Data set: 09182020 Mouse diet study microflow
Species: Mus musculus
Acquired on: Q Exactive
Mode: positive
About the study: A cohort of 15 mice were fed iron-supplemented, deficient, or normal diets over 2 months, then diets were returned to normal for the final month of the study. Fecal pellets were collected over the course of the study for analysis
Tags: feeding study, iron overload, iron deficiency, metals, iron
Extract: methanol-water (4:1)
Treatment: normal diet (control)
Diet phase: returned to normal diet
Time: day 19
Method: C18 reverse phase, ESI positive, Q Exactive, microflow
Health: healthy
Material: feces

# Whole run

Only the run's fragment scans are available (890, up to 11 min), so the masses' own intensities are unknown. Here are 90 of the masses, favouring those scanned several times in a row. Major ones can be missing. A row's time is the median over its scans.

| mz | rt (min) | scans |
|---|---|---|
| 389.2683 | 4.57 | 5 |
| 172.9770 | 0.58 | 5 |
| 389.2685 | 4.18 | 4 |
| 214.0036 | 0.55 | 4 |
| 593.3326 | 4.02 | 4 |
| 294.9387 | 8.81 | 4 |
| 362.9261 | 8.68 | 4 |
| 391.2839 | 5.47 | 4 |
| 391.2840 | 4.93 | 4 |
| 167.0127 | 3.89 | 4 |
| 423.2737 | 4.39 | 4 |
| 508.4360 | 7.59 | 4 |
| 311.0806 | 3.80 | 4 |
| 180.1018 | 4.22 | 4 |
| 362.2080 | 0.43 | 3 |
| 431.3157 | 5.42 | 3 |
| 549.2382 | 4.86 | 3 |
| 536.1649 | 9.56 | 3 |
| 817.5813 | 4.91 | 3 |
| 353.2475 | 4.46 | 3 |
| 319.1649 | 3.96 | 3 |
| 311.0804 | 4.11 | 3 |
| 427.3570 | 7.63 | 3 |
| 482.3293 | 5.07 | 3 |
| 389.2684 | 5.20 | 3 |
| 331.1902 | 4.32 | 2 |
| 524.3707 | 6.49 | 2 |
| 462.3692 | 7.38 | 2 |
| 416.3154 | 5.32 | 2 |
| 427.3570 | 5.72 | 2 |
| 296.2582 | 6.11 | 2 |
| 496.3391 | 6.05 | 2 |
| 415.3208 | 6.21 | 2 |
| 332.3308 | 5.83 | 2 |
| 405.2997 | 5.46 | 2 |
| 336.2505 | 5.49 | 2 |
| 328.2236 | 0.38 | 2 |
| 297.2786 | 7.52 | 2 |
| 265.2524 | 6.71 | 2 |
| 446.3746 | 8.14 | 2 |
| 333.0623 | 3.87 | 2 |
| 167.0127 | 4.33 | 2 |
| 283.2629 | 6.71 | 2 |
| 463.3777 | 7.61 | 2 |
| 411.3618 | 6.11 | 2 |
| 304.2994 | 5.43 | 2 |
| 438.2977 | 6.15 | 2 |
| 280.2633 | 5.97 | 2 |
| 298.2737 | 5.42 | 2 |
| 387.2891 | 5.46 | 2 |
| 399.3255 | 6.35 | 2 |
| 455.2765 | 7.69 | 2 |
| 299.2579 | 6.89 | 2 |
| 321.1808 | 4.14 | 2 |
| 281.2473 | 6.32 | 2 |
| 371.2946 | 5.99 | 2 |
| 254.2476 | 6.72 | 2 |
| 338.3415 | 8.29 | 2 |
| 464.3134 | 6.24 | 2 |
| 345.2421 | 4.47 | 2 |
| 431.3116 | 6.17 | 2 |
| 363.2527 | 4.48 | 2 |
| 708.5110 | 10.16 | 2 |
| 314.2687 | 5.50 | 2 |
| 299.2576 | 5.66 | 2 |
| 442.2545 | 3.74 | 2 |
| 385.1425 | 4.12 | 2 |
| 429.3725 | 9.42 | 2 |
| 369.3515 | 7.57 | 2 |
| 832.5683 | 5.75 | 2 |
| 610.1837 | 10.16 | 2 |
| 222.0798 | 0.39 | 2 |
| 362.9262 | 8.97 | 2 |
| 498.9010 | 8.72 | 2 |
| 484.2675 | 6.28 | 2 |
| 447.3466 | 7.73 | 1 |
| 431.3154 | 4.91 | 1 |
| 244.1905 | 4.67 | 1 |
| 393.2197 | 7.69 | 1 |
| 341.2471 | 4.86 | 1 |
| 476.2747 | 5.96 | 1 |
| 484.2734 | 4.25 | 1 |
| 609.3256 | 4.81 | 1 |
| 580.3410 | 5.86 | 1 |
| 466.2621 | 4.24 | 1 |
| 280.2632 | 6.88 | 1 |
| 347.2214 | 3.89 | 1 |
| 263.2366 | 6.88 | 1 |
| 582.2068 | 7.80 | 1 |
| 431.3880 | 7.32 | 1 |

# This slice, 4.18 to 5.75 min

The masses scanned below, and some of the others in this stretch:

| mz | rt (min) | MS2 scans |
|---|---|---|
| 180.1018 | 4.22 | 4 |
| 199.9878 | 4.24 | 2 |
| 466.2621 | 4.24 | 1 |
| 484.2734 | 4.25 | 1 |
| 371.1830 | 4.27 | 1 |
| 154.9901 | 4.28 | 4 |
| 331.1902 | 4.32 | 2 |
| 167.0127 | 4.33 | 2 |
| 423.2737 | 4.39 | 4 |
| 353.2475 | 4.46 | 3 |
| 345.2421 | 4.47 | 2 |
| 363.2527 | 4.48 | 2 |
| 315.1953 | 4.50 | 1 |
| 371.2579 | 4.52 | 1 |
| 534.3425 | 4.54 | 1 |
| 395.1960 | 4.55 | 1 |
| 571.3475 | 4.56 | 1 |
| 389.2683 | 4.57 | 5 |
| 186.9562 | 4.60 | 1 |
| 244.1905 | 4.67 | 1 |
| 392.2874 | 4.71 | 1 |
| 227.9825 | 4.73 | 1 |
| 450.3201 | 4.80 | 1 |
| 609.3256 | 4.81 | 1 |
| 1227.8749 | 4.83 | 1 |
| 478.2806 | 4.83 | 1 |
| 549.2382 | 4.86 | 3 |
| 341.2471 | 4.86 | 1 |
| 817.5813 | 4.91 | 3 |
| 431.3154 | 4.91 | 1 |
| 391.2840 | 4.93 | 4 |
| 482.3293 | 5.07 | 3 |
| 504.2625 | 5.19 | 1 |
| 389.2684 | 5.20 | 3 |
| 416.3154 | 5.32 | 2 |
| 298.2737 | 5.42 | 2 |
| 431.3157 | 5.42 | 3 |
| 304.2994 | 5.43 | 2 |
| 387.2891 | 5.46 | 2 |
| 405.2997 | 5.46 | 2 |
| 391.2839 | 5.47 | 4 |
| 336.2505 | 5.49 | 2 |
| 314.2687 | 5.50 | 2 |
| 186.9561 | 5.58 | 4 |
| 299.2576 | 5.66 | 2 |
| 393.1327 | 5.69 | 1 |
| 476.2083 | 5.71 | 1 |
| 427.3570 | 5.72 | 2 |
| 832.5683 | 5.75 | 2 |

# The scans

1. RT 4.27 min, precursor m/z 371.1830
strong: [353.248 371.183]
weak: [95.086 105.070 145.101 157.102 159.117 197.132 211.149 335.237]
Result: Ion formula probably C20H28NaO5+.
Peak formulas, by exact mass: 371.183 C20H28NaO5+ (precursor); 211.149 C16H19+; 197.132 C15H17+; 159.117 C12H15+; 157.102 C12H13+; 145.101 C11H13+; 105.070 C8H9+; 95.086 C7H11+

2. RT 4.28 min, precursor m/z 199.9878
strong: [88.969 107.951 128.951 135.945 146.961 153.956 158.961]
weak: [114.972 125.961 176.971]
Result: Reads as inorganic or metal-containing ion.

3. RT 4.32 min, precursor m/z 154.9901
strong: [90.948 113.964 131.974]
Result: Reads as inorganic or metal-containing ion.

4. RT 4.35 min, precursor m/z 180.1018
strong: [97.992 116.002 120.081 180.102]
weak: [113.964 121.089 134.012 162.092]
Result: Ion formula probably C10H14NO2+.

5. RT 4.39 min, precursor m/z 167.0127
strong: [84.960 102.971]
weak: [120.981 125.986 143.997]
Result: Reads as inorganic or metal-containing ion.

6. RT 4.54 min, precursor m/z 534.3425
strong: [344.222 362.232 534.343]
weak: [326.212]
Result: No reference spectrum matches. Candidate ion formulas, none certain: C30H48NO7+ 0.77. If C30H48NO7+: assigned product ions: 362.232 C21H32NO4+, 344.222 C21H30NO3+, 326.212 C21H28NO2+.

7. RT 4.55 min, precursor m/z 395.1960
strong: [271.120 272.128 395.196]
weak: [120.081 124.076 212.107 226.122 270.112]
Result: Ion formula probably C23H27N2O4+. This scan alone may not settle the call.
Peak formulas, by exact mass: 395.196 C23H27N2O4+ (precursor); 272.128 C16H18NO3+; 271.120 C16H17NO3+•; 270.112 C16H16NO3+; 226.122 C15H16NO+; 212.107 C14H14NO+; 124.076 C7H10NO+; 120.081 C8H10N+

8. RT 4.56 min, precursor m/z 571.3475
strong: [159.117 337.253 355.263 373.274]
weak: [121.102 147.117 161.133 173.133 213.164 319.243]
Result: C30H51O10+; most likely C30H50O10 as [M+H]+. No structure assigned. Some main peaks are unassigned, so the spectrum may be mixed.

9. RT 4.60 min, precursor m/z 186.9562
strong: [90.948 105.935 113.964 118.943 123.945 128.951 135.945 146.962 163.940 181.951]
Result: Reads as inorganic or metal-containing ion.

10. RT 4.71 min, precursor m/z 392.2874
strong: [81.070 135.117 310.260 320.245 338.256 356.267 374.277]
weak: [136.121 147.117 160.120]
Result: Ion formula C24H39O4+; adduct and structure open. What was isolated is the M+1 isotope of that ion.

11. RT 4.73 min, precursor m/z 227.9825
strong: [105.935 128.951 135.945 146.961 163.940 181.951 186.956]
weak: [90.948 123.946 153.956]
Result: Reads as inorganic or metal-containing ion.

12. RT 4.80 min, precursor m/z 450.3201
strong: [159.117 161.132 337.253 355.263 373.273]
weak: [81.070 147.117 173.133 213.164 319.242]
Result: C26H44NO5+; most likely C26H40O5 as [M+NH4]+. No structure assigned.
Chance of each structure for C26H40O5 [M+NH4]+: CC(=O)OC1CCC2(C)C(CC(=O)C3C2CCC2(C)C(C(C)CCC(=O)O)CCC32)C1, p=0.10; CC(=O)OC1CCC2(C)C(C1)C(=O)CC1C2CCC2(C)C(C(C)CCC(=O)O)CCC12 (in silico), p=0.04; something else, p=0.86
Peak formulas, by exact mass: 373.273 C24H37O3+ (loss of C2H7NO2); 355.263 C24H35O2+; 337.253 C24H33O+; 319.242 C24H31+; 213.164 C16H21+; 173.133 C13H17+; 161.132 C12H17+; 159.117 C12H15+; 147.117 C11H15+; 81.070 C6H9+

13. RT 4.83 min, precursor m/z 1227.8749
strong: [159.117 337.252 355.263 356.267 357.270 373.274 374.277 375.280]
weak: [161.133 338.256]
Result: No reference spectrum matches. No formula scored well. Low-mass fragments fit 161.133 C12H17+, 159.117 C12H15+.

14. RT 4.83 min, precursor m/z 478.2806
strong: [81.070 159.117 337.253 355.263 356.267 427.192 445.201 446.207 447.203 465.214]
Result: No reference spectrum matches. No formula scored well. Low-mass fragments fit 159.117 C12H15+, 81.070 C6H9+.

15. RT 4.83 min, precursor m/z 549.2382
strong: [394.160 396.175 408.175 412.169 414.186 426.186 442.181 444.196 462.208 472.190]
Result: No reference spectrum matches. Candidate ion formulas, none certain: C34H33N2O5+ 0.60. If right, neutral C34H32N2O5, [M+H]+. If C34H33N2O5+: fragments: 472.190 C32H26NO3+, 462.208 C31H28NO3+, 444.196 C31H26NO2+, 442.181 C31H24NO2+, 426.186 C31H24NO+, 414.186 C30H24NO+, 408.175 C31H22N+, 396.175 C30H22N+.

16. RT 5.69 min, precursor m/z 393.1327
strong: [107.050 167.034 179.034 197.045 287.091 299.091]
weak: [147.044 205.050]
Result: C23H21O6+; most likely C23H20O6 as [M+H]+. No structure assigned.
Chance of each structure for C23H20O6 [M+H]+: COc1cc(O)c(Cc2ccccc2O)c(O)c1C(=O)C=Cc1ccc(O)cc1, p=0.17; methylphelligrin A, COc1cc2c(c(O)c1Cc1ccccc1O)C(=O)CC(c1ccc(O)cc1)O2, p=0.14; Methylphelligrin B, COc1cc(O)c2c(c1Cc1ccccc1O)OC(c1ccc(O)cc1)CC2=O, p=0.11; COc1cc(O)c(Cc2ccccc2O)c2c1C(=O)CC(c1ccc(O)cc1)O2 (in silico), p=0.10; something else, p=0.48
Peak formulas, by exact mass: 299.091 C17H15O5+ (loss of C6H6O); 287.091 C16H15O5+; 205.050 C11H9O4+; 197.045 C9H9O5+; 179.034 C9H7O4+; 167.034 C8H7O4+; 147.044 C9H7O2+; 107.050 C7H7O+

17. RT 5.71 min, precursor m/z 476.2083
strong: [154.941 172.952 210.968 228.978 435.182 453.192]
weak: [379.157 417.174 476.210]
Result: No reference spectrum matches. Candidate ion formulas, none certain: C23H35NNaO6S+ 0.12.

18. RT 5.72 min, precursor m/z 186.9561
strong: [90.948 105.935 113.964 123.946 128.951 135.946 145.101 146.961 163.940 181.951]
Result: Reads as inorganic or metal-containing ion.

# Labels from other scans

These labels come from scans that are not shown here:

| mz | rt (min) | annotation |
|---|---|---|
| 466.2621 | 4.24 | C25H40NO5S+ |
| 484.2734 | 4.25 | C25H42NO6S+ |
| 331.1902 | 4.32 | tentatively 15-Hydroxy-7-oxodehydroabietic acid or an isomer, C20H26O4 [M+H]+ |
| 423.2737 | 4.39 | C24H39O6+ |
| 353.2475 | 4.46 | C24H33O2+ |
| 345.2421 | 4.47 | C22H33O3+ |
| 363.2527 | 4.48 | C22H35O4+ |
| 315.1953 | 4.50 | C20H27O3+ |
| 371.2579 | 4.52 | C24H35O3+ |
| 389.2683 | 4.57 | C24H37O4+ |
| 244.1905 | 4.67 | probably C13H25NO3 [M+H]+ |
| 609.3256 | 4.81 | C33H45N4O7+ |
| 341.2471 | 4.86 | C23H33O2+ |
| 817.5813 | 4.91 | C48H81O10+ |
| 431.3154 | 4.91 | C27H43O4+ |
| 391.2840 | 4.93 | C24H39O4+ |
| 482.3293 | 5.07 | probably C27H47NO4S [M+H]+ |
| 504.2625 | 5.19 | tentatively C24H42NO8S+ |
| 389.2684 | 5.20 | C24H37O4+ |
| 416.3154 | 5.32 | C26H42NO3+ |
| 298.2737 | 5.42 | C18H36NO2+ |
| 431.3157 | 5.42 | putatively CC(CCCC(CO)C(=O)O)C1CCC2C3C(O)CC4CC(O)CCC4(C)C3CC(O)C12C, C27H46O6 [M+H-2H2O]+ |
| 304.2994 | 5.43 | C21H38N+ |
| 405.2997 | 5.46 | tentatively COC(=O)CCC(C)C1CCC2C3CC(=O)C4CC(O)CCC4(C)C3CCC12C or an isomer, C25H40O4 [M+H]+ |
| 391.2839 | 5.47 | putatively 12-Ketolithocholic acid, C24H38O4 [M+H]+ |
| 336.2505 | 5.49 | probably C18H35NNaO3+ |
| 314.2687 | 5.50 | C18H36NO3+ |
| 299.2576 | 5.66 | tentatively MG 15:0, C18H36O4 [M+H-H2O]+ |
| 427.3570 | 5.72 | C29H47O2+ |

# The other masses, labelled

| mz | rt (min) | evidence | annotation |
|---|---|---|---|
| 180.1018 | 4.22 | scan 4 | tentatively C10H14NO2+ |
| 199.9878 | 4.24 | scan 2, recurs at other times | probably an inorganic or metal-containing ion (perhaps background, or a peak's tail) |
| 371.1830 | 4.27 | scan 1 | tentatively C20H28NaO5+ |
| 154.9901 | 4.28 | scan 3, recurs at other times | probably an inorganic or metal-containing ion (perhaps background, or a peak's tail) |
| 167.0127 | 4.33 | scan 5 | probably an inorganic or metal-containing ion |
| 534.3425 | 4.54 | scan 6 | not assigned |
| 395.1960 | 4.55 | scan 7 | tentatively C23H27N2O4+ |
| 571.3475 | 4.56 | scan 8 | probably C30H50O10 [M+H]+ (the spectrum may be mixed) |
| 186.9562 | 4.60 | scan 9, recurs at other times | probably an inorganic or metal-containing ion (perhaps background, or a peak's tail) |
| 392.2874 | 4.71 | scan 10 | perhaps an isotope peak of C24H39O4+ |
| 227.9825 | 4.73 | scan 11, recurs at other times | probably an inorganic or metal-containing ion (perhaps background, or a peak's tail) |
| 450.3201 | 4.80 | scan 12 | probably C26H40O5 [M+NH4]+ |
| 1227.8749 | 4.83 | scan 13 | not assigned |
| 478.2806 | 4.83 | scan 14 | not assigned |
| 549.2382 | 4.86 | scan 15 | not assigned |
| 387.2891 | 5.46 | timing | probably [M+H-H2O]+ of the molecule that gives 405.2997 (C25H40O4) |
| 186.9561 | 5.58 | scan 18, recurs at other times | probably an inorganic or metal-containing ion (perhaps background, or a peak's tail) |
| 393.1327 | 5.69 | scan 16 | probably C23H20O6 [M+H]+ |
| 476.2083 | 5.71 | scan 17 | not assigned |
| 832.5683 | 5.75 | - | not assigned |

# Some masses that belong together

- At 5.46 min, 2 masses probably come from one molecule, tentatively COC(=O)CCC(C)C1CCC2C3CC(=O)C4CC(O)CCC4(C)C3CCC12C or an isomer (C25H40O4): 405.2997 [M+H]+ and 387.2891 [M+H-H2O]+.